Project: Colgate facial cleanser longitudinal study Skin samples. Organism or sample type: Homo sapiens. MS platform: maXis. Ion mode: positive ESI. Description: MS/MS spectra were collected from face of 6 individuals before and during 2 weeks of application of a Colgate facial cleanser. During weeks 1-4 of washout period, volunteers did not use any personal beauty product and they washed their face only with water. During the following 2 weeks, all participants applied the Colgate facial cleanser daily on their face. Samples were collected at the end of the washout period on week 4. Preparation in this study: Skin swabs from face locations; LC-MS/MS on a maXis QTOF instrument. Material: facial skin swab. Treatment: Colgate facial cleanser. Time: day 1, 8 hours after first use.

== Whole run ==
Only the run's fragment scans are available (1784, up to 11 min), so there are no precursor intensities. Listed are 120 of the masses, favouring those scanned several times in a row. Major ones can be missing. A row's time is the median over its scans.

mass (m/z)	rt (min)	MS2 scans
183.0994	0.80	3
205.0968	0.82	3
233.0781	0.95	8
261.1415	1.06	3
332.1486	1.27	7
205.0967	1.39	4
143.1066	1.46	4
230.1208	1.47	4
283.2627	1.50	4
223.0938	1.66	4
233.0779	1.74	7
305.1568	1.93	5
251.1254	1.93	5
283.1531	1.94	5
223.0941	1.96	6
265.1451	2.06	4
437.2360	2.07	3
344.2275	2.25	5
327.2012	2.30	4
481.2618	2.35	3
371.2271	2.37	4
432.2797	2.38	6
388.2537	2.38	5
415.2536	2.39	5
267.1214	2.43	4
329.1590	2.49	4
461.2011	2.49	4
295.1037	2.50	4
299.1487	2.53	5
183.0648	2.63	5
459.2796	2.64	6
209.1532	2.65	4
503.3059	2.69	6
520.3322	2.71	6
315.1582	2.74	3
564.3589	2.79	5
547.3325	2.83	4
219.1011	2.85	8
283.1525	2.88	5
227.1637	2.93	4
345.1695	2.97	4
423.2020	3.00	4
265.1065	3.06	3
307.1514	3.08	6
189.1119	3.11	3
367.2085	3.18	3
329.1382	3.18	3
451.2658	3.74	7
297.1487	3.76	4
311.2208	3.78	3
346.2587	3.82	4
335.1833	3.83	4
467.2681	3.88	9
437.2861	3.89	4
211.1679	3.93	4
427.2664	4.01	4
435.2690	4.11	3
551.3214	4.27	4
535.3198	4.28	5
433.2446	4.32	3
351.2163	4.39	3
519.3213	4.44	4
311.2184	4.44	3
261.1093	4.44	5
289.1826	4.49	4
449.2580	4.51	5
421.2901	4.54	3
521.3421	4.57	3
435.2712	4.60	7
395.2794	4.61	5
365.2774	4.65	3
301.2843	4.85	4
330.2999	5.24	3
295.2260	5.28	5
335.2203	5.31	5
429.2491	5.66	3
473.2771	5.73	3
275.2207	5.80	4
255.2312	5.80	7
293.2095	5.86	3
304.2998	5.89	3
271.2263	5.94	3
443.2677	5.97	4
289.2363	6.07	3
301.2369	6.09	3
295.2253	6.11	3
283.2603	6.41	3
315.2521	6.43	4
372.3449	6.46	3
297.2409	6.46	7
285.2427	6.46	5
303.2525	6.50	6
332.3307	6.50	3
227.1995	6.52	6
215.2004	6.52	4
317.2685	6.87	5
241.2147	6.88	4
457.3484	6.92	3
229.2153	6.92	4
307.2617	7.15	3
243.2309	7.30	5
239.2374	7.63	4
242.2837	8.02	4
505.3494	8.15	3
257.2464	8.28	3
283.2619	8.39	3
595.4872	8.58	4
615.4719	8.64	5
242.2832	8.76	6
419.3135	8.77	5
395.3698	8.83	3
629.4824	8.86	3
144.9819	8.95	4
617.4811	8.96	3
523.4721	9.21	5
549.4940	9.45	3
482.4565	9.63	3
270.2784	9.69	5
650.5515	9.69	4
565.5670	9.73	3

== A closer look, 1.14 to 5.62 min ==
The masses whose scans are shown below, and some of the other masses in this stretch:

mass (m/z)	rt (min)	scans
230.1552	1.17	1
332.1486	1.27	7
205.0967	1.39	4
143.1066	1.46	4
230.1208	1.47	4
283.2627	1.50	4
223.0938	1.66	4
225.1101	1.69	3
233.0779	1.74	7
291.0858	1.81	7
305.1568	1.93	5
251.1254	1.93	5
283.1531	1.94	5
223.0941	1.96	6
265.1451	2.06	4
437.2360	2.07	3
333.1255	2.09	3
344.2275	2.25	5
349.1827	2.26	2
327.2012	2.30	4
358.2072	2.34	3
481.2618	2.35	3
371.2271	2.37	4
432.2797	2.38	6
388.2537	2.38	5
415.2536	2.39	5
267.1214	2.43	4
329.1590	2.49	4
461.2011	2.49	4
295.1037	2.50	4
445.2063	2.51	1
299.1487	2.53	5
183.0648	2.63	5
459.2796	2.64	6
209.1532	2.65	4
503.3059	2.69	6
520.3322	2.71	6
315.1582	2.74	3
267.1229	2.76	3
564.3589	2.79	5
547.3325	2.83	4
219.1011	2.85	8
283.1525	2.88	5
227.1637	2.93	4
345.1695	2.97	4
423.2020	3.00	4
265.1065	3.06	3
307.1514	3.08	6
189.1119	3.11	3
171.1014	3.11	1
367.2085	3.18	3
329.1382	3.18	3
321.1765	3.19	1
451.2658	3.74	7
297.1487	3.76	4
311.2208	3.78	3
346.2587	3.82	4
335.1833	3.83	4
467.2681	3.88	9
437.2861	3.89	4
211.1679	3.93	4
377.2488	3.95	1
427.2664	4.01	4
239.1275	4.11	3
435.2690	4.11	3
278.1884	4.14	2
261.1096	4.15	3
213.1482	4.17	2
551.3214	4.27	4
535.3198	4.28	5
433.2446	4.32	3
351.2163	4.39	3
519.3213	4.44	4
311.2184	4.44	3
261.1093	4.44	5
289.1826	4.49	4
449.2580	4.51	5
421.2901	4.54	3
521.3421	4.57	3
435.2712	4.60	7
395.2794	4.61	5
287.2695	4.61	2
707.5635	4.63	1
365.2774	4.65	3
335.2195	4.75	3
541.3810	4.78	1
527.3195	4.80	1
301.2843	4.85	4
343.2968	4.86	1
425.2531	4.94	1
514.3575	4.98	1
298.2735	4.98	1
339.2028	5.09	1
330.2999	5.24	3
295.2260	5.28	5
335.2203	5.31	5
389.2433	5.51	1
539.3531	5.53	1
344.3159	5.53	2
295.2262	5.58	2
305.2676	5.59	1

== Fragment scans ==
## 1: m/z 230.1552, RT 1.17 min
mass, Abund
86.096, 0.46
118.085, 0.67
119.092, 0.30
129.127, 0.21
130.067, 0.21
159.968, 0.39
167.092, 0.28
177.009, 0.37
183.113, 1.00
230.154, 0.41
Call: By mass alone: 86.096 C5H12N+. Possible markers: 86.096 (leucine or isoleucine immonium). Formula: undetermined. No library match.

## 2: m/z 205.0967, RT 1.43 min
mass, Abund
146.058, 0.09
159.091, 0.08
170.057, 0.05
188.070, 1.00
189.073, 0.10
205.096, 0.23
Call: [M+H]+, C11H12N2O2, NC(Cc1c[nH]c2ccccc12)C(=O)O, Tryptophan [level 2] Ambiguous: O=C(O)CNCc1c[nH]c2ccccc12 fits too. (Organoheterocyclic compounds / Indoles and derivatives).
Annotated peaks: 159.091 C10H11N2+ (loss of CH2O2) | 188.070 C11H10NO2+ (loss of NH3) | 205.096 C11H13N2O2+ precursor

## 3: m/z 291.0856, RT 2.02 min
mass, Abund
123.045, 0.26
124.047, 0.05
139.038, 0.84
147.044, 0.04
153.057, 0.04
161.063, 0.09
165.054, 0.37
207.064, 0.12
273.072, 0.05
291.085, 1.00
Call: Level 2: epicatechin | C15H14O6 | [M+H]+ | Oc1cc(O)c2c(c1)OC(c1ccc(O)c(O)c1)C(O)C2 The isomer 3`,4,4`,5,7-Pentahydroxyflavan (Oc1cc(O)c2c(c1)OC(c1ccc(O)c(O)c1)CC2O) fits about as well.
Annotated peaks: 139.038 C7H7O3+ | 147.044 C9H7O2+ | 165.054 C9H9O3+ | 207.064 C11H11O4+ (loss of C4H4O2) | 291.085 C15H15O6+ precursor

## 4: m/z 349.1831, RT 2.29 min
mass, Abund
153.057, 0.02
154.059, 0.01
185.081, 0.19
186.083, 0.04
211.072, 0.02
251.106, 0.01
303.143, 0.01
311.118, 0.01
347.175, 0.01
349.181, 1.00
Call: C14H30O8, seen as [M+Na]+; assigned to heptaethylene glycol, OCCOCCOCCOCCOCCOCCOCCO. This ion alone may not settle the call.
Annotated peaks: 185.081 C9H13O4+ | 303.143 C12H24NaO7+ (loss of C2H6O) | 349.181 C14H30NaO8+ precursor

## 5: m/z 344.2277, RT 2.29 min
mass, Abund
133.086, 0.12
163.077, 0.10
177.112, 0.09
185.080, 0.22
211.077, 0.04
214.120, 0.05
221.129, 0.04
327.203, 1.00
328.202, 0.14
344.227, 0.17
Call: Appears at about the same time as scan 4, and the two masses fit one molecule, C14H30O8, as [M+Na]+ there and [M+NH4]+ here. [M+NH4]+ of C14H30O8, probably heptaethylene glycol, OCCOCCOCCOCCOCCOCCOCCO.
Chance of each structure for C14H30O8 [M+NH4]+: heptaethylene glycol, OCCOCCOCCOCCOCCOCCOCCO: 0.76 | not listed: 0.24
Annotated peaks: 133.086 C6H13O3+ (*CCOCCOCCO) | 177.112 C8H17O4+ (*CCOCCOCCOCCO) | 185.080 C9H13O4+ | 327.203 C14H31O8+ (loss of NH3) | 344.227 C14H34NO8+ precursor

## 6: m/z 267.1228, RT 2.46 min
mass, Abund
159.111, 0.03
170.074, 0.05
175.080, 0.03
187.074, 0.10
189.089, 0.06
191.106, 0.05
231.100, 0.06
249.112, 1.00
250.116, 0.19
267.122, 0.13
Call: Likely formula C14H18O5 ([M+H]+, ion C14H19O5+).
Annotated peaks: 187.074 C12H11O2+ | 189.089 C12H13O2+ (loss of C2H6O3) | 191.106 C12H15O2+ (loss of C2H4O3) | 231.100 C14H15O3+ (loss of 2 H2O) | 249.112 C14H17O4+ (loss of H2O) | 267.122 C14H19O5+ precursor

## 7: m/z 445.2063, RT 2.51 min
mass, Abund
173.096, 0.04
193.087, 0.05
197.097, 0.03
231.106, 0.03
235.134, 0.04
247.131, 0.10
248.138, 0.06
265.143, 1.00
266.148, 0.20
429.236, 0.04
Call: Level 3: C21H32O10 | [M+H]+ | CC(C=CC1(O)C2(C)COC1(C)CC(OC1OC(CO)C(O)C(O)C1O)C2)=CC(=O)O or isomer.
Annotated peaks: 193.087 C11H13O3+ | 235.134 C14H19O3+ | 247.131 C15H19O3+ | 265.143 C15H21O4+

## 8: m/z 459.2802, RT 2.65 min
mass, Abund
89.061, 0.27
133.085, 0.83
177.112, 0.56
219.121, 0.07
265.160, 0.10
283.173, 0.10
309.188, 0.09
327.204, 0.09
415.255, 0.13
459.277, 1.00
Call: Composition C20H43O11+; not identified further. Likely class: Organooxygen compounds.
Annotated peaks: 89.061 C4H9O2+ | 133.085 C6H13O3+ | 177.112 C8H17O4+ | 219.121 C10H19O5+ | 283.173 C12H27O7+ | 309.188 C14H29O7+ | 415.255 C18H39O10+ (loss of C2H4O) | 459.277 C20H43O11+ precursor

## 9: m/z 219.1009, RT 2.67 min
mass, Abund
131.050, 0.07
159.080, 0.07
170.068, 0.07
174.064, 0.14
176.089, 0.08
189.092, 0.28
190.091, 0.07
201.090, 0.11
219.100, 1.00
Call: Composition C13H15O3+; not identified further.
Annotated peaks: 131.050 C9H7O+ (loss of C4H8O2) | 159.080 C11H11O+ (loss of C2H4O2) | 189.092 C12H13O2+ (loss of CH2O) | 201.090 C13H13O2+ (loss of H2O) | 219.100 C13H15O3+ precursor

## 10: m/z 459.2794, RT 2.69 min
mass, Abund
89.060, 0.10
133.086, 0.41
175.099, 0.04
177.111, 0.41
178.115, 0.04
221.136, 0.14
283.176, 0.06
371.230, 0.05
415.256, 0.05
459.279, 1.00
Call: [M+H]+, C20H42O11, OCCOCCOCCOCCOCCOCCOCCOCCOCCOCCO, decaethylene glycol [level 2].
Annotated peaks: 89.060 C4H9O2+ (*CCOCCO) | 133.086 C6H13O3+ (*CCOCCOCCO) | 177.111 C8H17O4+ (*CCOCCOCCOCCO) | 221.136 C10H21O5+ (*CCOCCOCCOCCOCCO) | 283.176 C12H27O7+ (*OCCOCCOCCOCCOCCOCCO) | 415.256 C18H39O10+ (loss of C2H4O) | 459.279 C20H43O11+ precursor

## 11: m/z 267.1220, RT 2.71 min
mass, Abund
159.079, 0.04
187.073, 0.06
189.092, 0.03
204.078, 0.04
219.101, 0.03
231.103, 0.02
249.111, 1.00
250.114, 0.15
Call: Likely formula C14H18O5 ([M+H]+, ion C14H19O5+).
Annotated peaks: 249.111 C14H17O4+ (loss of H2O)

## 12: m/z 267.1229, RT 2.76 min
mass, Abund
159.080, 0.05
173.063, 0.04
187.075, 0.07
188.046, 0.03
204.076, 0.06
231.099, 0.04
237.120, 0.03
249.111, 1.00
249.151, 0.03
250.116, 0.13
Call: Likely formula C14H18O5 ([M+H]+, ion C14H19O5+).
Annotated peaks: 159.080 C11H11O+ | 187.075 C12H11O2+ | 249.111 C14H17O4+ (loss of H2O)

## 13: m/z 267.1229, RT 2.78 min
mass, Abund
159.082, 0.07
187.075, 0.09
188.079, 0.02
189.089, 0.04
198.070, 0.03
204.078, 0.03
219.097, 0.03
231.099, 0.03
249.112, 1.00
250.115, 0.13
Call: Likely formula C14H18O5 ([M+H]+, ion C14H19O5+).
Annotated peaks: 187.075 C12H11O2+ | 249.112 C14H17O4+ (loss of H2O)

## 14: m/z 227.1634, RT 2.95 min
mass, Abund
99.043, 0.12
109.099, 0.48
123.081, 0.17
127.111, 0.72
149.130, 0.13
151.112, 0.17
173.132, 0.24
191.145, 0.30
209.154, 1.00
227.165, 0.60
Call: Likely formula C13H22O3 ([M+H]+, ion C13H23O3+).
Annotated peaks: 99.043 C5H7O2+ | 123.081 C8H11O+ | 127.111 C8H15O+ | 151.112 C10H15O+ (loss of C3H8O2) | 173.132 C13H17+ (loss of 3 H2O) | 209.154 C13H21O2+ (loss of H2O) | 227.165 C13H23O3+ precursor

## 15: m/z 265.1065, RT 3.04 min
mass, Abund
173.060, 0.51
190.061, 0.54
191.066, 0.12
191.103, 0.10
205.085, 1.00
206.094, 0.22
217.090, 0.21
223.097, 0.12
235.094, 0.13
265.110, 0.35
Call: Composition C14H17O5+; not identified further.
Annotated peaks: 173.060 C11H9O2+ (loss of C3H8O3) | 205.085 C12H13O3+ (loss of C2H4O2) | 223.097 C12H15O4+ (loss of C2H2O) | 235.094 C13H15O4+ (loss of CH2O)

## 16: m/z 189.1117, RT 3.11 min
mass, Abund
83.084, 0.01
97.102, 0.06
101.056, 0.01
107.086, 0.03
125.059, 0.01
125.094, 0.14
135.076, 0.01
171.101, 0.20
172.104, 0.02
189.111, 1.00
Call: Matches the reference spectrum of Azelaic acid. Formula C9H16O4, ion [M+H]+, structure O=C(O)CCCCCCCC(=O)O.
Annotated peaks: 83.084 C6H11+ | 97.102 C7H13+ (loss of C2H4O4) | 107.086 C8H11+ | 171.101 C9H15O3+ (loss of H2O) | 189.111 C9H17O4+ precursor

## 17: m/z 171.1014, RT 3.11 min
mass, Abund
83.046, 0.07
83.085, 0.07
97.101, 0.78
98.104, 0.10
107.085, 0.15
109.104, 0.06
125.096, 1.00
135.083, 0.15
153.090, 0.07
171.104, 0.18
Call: Elutes with scan 16, and together they fit one molecule, C9H16O4, as [M+H]+ there and [M+H-H2O]+ here. The ion is then C9H15O3+.
Annotated peaks: 83.085 C6H11+ (loss of C3H4O3) | 97.101 C7H13+ (loss of C2H2O3) | 107.085 C8H11+ (loss of CH2O2 + H2O) | 125.096 C8H13O+ (loss of CH2O2) | 153.090 C9H13O2+ (loss of H2O)

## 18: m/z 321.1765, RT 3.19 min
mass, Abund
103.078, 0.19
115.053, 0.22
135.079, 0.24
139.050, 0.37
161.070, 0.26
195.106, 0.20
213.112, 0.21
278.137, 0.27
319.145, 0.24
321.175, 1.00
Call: Formula: undetermined. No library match.

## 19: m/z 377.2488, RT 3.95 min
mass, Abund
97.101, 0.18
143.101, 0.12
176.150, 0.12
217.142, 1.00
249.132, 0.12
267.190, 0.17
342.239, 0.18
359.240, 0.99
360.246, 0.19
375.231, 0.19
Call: Precursor loses H2O to 359.240. By mass alone: 97.101 C7H13+. Formula: undetermined. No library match.

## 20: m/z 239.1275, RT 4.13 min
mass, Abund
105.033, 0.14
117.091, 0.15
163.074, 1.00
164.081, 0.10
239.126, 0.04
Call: Likely formula C13H18O4 ([M+H]+, ion C13H19O4+). Likely class: Benzene and substituted derivatives.
Annotated peaks: 105.033 C7H5O+ | 117.091 C6H13O2+ | 163.074 C10H11O2+ (loss of C3H8O2) | 239.126 C13H19O4+ precursor

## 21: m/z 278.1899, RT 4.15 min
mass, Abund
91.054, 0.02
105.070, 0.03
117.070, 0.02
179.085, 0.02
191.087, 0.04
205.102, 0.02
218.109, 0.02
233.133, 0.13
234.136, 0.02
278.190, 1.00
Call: Composition C20H24N+; not identified further. Likely class: Dibenzocycloheptenes.
Annotated peaks: 91.054 C7H7+ | 105.070 C8H9+ | 117.070 C9H9+ | 179.085 C14H11+ (loss of C6H13N) | 191.087 C15H11+ (loss of C5H13N) | 205.102 C16H13+ (loss of C4H11N) | 233.133 C18H17+ (loss of C2H7N) | 278.190 C20H24N+ precursor

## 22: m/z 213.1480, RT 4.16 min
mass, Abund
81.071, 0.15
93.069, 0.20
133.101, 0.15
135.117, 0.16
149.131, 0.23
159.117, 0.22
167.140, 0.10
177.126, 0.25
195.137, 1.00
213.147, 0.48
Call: Composition C12H21O3+; not identified further.
Annotated peaks: 81.071 C6H9+ | 93.069 C7H9+ | 133.101 C10H13+ | 135.117 C10H15+ (loss of C2H6O3) | 159.117 C12H15+ (loss of 3 H2O) | 177.126 C12H17O+ (loss of 2 H2O) | 195.137 C12H19O2+ (loss of H2O) | 213.147 C12H21O3+ precursor

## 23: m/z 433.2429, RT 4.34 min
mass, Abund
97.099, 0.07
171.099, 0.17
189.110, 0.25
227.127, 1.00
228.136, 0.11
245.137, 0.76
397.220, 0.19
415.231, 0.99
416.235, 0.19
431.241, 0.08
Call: Tentative composition C21H37O9+.
Annotated peaks: 227.127 C12H19O4+ | 245.137 C12H21O5+ | 397.220 C21H33O7+ (loss of 2 H2O) | 415.231 C21H35O8+ (loss of H2O)

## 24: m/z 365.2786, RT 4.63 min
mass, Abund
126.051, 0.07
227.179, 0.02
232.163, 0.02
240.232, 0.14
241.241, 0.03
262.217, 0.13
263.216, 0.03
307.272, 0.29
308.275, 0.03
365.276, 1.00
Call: Likely Lauramidopropyl betaine, CCCCCCCCCCCC(=O)NCCC[N+](C)(C)CC(=O)[O-] or a close isomer (C19H38N2O3, [M+Na]+).
Annotated peaks: 227.179 C17H23+ | 240.232 C15H30NO+ | 262.217 C17H28NO+ | 365.276 C19H38N2NaO3+ precursor

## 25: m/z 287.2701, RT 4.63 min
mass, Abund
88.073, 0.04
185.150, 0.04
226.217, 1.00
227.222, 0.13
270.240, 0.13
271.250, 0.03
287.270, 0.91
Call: Likely formula C16H34N2O2 ([M+H]+, ion C16H35N2O2+).
Chance of each structure for C16H34N2O2 [M+H]+: N-[2-(2-hydroxyethylamino)ethyl]dodecanamide, CCCCCCCCCCCC(=O)NCCNCCO: 0.47 | N-(2-aminoethyl)-N-(2-hydroxyethyl)dodecanamide, CCCCCCCCCCCC(=O)N(CCN)CCO: 0.05 | not listed: 0.48
Annotated peaks: 226.217 C14H28NO+ (loss of C2H7NO) | 270.240 C16H32NO2+ (loss of NH3) | 287.270 C16H35N2O2+ precursor

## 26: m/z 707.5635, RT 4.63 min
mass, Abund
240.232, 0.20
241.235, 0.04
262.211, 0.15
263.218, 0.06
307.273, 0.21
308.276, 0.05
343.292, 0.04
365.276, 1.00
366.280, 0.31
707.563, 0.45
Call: Comes out with scan 24, and the two masses fit one molecule, C19H38N2O3, as [M+Na]+ there and [2M+Na]+ here. That would make the ion C38H76N4NaO6+.
Annotated peaks: 240.232 C15H30NO+ | 262.211 C12H28N3O3+ | 263.218 C13H28N4Na+ | 707.563 C38H76N4NaO6+ precursor

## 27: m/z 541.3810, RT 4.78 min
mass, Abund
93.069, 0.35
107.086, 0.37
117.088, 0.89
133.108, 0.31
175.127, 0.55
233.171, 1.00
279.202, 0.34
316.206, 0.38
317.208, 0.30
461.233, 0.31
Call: By mass alone: 107.086 C8H11+, 93.069 C7H9+. Formula: undetermined. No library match.

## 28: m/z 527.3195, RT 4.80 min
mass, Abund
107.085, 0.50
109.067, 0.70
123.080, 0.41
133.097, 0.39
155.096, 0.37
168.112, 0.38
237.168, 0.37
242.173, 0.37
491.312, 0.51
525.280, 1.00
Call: By mass alone: 107.085 C8H11+. Formula: undetermined. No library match.

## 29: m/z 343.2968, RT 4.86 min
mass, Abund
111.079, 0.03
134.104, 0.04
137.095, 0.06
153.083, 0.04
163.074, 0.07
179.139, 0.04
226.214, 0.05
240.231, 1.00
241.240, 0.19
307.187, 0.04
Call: Composition C19H39N2O3+; not identified further. Likely class: Carboxylic acids and derivatives.
Annotated peaks: 137.095 C9H13O+ | 226.214 C14H28NO+ | 240.231 C15H30NO+

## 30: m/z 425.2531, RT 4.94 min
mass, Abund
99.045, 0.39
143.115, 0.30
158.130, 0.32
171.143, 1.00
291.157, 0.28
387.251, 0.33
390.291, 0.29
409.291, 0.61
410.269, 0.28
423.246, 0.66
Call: By mass alone: 99.045 C5H7O2+. Formula: undetermined. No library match.

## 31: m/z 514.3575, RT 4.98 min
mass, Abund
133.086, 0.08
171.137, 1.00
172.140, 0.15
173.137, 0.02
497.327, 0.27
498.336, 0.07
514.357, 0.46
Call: Likely formula C24H48O10 ([M+NH4]+, ion C24H52NO10+). Likely class: Fatty Acyls.
Chance of each structure for C24H48O10 [M+NH4]+: CCCCCCCC(=O)OCCOCCOCCOCCOCCOCCOCCOCCO: 0.42 | CCCCC(CC)C(=O)OCCOCCOCCOCCOCCOCCOCCOCCO: 0.23 | not listed: 0.35
Annotated peaks: 133.086 C6H13O3+ | 171.137 C10H19O2+ | 497.327 C24H49O10+ (loss of NH3) | 514.357 C24H52NO10+ precursor

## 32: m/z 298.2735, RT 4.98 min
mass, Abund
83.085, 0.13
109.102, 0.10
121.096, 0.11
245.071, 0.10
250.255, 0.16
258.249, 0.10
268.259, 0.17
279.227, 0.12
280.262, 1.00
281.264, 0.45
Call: Composition C18H36NO2+; not identified further.
Annotated peaks: 83.085 C6H11+ | 109.102 C8H13+ | 280.262 C18H34NO+ (loss of H2O)

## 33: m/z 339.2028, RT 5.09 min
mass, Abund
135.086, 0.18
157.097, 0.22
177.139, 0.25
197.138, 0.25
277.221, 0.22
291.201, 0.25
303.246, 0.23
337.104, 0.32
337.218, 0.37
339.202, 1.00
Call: Precursor loses CH4S to 291.201. Formula: undetermined. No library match.

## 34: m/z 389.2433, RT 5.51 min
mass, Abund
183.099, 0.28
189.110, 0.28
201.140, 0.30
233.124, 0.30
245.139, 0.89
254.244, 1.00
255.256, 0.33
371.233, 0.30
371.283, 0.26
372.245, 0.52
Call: Precursor loses H2O to 371.233. Formula: undetermined. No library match.

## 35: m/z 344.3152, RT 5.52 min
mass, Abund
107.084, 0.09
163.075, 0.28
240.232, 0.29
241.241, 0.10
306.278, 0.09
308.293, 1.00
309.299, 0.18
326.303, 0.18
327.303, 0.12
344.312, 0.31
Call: Likely formula C20H41NO3 ([M+H]+, ion C20H42NO3+).
Annotated peaks: 240.232 C15H30NO+ | 308.293 C20H38NO+ (loss of 2 H2O) | 326.303 C20H40NO2+ (loss of H2O) | 344.312 C20H42NO3+ precursor

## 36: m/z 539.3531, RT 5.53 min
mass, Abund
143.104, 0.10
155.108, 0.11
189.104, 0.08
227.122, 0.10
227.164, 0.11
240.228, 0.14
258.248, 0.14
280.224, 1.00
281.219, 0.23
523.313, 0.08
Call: By mass alone: 155.108 C9H15O2+. Formula: undetermined. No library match.

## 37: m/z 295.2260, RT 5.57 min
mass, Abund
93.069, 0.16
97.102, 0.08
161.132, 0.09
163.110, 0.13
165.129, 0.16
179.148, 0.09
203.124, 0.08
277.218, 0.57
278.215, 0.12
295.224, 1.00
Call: Composition C18H31O3+; not identified further.
Annotated peaks: 93.069 C7H9+ | 97.102 C7H13+ | 161.132 C12H17+ | 163.110 C11H15O+ | 277.218 C18H29O2+ (loss of H2O) | 295.224 C18H31O3+ precursor

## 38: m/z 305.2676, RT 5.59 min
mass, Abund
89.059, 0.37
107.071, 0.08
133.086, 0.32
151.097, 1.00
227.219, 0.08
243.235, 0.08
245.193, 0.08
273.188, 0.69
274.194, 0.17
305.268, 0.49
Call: Likely formula C17H36O4 ([M+H]+, ion C17H37O4+). Likely class: Organooxygen compounds.
Annotated peaks: 151.097 C6H15O4+ | 305.268 C17H37O4+ precursor

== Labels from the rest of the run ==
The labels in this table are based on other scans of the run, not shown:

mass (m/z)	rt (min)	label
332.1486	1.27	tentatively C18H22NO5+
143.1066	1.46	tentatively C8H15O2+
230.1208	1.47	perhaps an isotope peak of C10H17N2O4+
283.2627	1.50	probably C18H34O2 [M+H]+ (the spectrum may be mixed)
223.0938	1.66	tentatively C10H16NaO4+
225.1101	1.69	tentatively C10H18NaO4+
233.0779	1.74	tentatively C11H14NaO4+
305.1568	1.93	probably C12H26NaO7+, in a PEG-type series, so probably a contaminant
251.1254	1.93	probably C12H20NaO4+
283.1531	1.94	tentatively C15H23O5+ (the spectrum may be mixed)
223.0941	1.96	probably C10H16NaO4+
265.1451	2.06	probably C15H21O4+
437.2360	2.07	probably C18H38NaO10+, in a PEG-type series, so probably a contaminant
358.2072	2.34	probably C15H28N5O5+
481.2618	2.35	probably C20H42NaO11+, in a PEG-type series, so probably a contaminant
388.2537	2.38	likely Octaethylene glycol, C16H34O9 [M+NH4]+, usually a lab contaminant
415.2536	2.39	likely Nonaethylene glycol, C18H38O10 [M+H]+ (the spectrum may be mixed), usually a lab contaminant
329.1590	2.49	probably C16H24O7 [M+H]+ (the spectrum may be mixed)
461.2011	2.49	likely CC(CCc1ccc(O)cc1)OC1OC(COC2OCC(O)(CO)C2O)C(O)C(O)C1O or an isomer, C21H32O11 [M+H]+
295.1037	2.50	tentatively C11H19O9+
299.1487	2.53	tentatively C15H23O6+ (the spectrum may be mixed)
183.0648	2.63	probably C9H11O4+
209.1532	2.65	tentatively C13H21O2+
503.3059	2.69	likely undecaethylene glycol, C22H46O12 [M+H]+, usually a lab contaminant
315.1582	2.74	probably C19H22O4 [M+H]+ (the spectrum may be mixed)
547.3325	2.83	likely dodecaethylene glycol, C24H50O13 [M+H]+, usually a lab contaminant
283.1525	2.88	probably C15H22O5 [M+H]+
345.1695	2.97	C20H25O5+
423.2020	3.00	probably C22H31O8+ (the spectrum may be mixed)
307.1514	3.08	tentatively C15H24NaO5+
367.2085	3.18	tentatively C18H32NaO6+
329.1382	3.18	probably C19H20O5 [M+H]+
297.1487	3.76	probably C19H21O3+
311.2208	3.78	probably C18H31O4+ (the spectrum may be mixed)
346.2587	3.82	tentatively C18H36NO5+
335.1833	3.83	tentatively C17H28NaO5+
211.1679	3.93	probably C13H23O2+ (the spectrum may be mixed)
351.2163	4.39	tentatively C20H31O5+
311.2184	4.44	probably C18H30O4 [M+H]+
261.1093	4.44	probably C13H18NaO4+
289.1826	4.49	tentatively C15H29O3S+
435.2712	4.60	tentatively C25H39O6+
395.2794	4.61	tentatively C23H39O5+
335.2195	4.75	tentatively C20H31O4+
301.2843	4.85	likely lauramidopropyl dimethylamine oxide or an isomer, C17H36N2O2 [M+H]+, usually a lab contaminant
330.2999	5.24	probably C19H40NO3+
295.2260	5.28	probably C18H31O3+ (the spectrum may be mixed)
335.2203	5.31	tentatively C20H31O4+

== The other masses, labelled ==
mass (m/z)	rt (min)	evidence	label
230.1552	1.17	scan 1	no label
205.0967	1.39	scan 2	putatively Tryptophan or an isomer, C11H12N2O2 [M+H]+
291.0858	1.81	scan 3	putatively epicatechin or an isomer, C15H14O6 [M+H]+
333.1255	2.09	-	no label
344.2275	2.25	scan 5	likely heptaethylene glycol, C14H30O8 [M+NH4]+, usually a lab contaminant
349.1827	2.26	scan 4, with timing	probably [M+Na]+ of the molecule that gives 344.2275 (likely heptaethylene glycol), usually a lab contaminant
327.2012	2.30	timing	probably [M+H]+ of the molecule that gives 344.2275 (likely heptaethylene glycol), usually a lab contaminant
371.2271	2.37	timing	probably [M+H]+ of the molecule that gives 388.2537 (likely Octaethylene glycol), usually a lab contaminant
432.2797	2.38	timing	probably [M+NH4]+ of the molecule that gives 415.2536 (likely Nonaethylene glycol), usually a lab contaminant
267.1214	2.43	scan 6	probably C14H18O5 [M+H]+
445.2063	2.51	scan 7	tentatively CC(C=CC1(O)C2(C)COC1(C)CC(OC1OC(CO)C(O)C(O)C1O)C2)=CC(=O)O or an isomer, C21H32O10 [M+H]+
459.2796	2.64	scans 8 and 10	putatively decaethylene glycol, C20H42O11 [M+H]+, usually a lab contaminant
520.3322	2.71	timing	probably [M+NH4]+ of the molecule that gives 503.3059 (likely undecaethylene glycol), usually a lab contaminant
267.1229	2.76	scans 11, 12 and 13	probably C14H18O5 [M+H]+
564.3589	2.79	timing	probably [M+NH4]+ of the molecule that gives 547.3325 (likely dodecaethylene glycol), usually a lab contaminant
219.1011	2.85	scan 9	C13H15O3+
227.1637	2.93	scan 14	probably C13H22O3 [M+H]+
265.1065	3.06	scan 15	C14H17O5+
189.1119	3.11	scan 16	putatively Azelaic acid, C9H16O4 [M+H]+
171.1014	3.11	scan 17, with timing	probably [M+H-H2O]+ of the molecule that gives 189.1119 (putatively Azelaic acid)
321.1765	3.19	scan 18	no label
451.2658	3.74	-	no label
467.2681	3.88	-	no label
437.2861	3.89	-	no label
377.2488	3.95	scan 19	no label
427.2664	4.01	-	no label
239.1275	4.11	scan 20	probably C13H18O4 [M+H]+
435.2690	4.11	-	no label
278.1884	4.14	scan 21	C20H24N+
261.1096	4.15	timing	probably [M+Na]+ of the molecule that gives 239.1275 (C13H18O4)
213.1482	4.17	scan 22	C12H21O3+
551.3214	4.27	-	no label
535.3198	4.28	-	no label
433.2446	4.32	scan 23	tentatively C21H37O9+
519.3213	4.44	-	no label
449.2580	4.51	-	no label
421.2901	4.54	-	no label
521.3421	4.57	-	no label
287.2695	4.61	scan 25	probably C16H34N2O2 [M+H]+
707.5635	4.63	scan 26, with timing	probably [2M+Na]+ of the molecule that gives 365.2774 (likely Lauramidopropyl betaine or an isomer), usually a lab contaminant
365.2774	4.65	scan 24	likely Lauramidopropyl betaine or an isomer, C19H38N2O3 [M+Na]+, usually a lab contaminant
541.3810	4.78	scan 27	no label
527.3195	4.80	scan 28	no label
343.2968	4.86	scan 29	C19H39N2O3+
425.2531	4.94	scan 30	no label
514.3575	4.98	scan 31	probably C24H48O10 [M+NH4]+
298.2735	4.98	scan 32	C18H36NO2+
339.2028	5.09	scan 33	no label
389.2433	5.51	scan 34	no label
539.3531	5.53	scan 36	no label
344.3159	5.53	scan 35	probably C20H41NO3 [M+H]+
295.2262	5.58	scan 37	C18H31O3+
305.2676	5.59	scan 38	probably C17H36O4 [M+H]+

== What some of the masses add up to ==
- At 2.25 min, 3 masses probably come from one molecule, likely heptaethylene glycol (C14H30O8), usually a lab contaminant: 344.2275 [M+NH4]+, 327.2012 [M+H]+ and 349.1827 [M+Na]+.
- At 2.38 min, 2 masses probably come from one molecule, likely Octaethylene glycol (C16H34O9), usually a lab contaminant: 388.2537 [M+NH4]+ and 371.2271 [M+H]+.
- At 2.39 min, 2 masses probably come from one molecule, likely Nonaethylene glycol (C18H38O10), usually a lab contaminant: 415.2536 [M+H]+ and 432.2797 [M+NH4]+.
- At 2.69 min, 2 masses probably come from one molecule, likely undecaethylene glycol (C22H46O12), usually a lab contaminant: 503.3059 [M+H]+ and 520.3322 [M+NH4]+.
- At 2.83 min, 2 masses probably come from one molecule, likely dodecaethylene glycol (C24H50O13), usually a lab contaminant: 547.3325 [M+H]+ and 564.3589 [M+NH4]+.
- At 3.11 min, 2 masses probably come from one molecule, putatively Azelaic acid (C9H16O4): 189.1119 [M+H]+ and 171.1014 [M+H-H2O]+.
- At 4.11 min, 2 masses probably come from one molecule, C13H18O4: 239.1275 [M+H]+ and 261.1096 [M+Na]+.
- At 4.65 min, 2 masses probably come from one molecule, likely Lauramidopropyl betaine or an isomer (C19H38N2O3), usually a lab contaminant: 365.2774 [M+Na]+ and 707.5635 [2M+Na]+.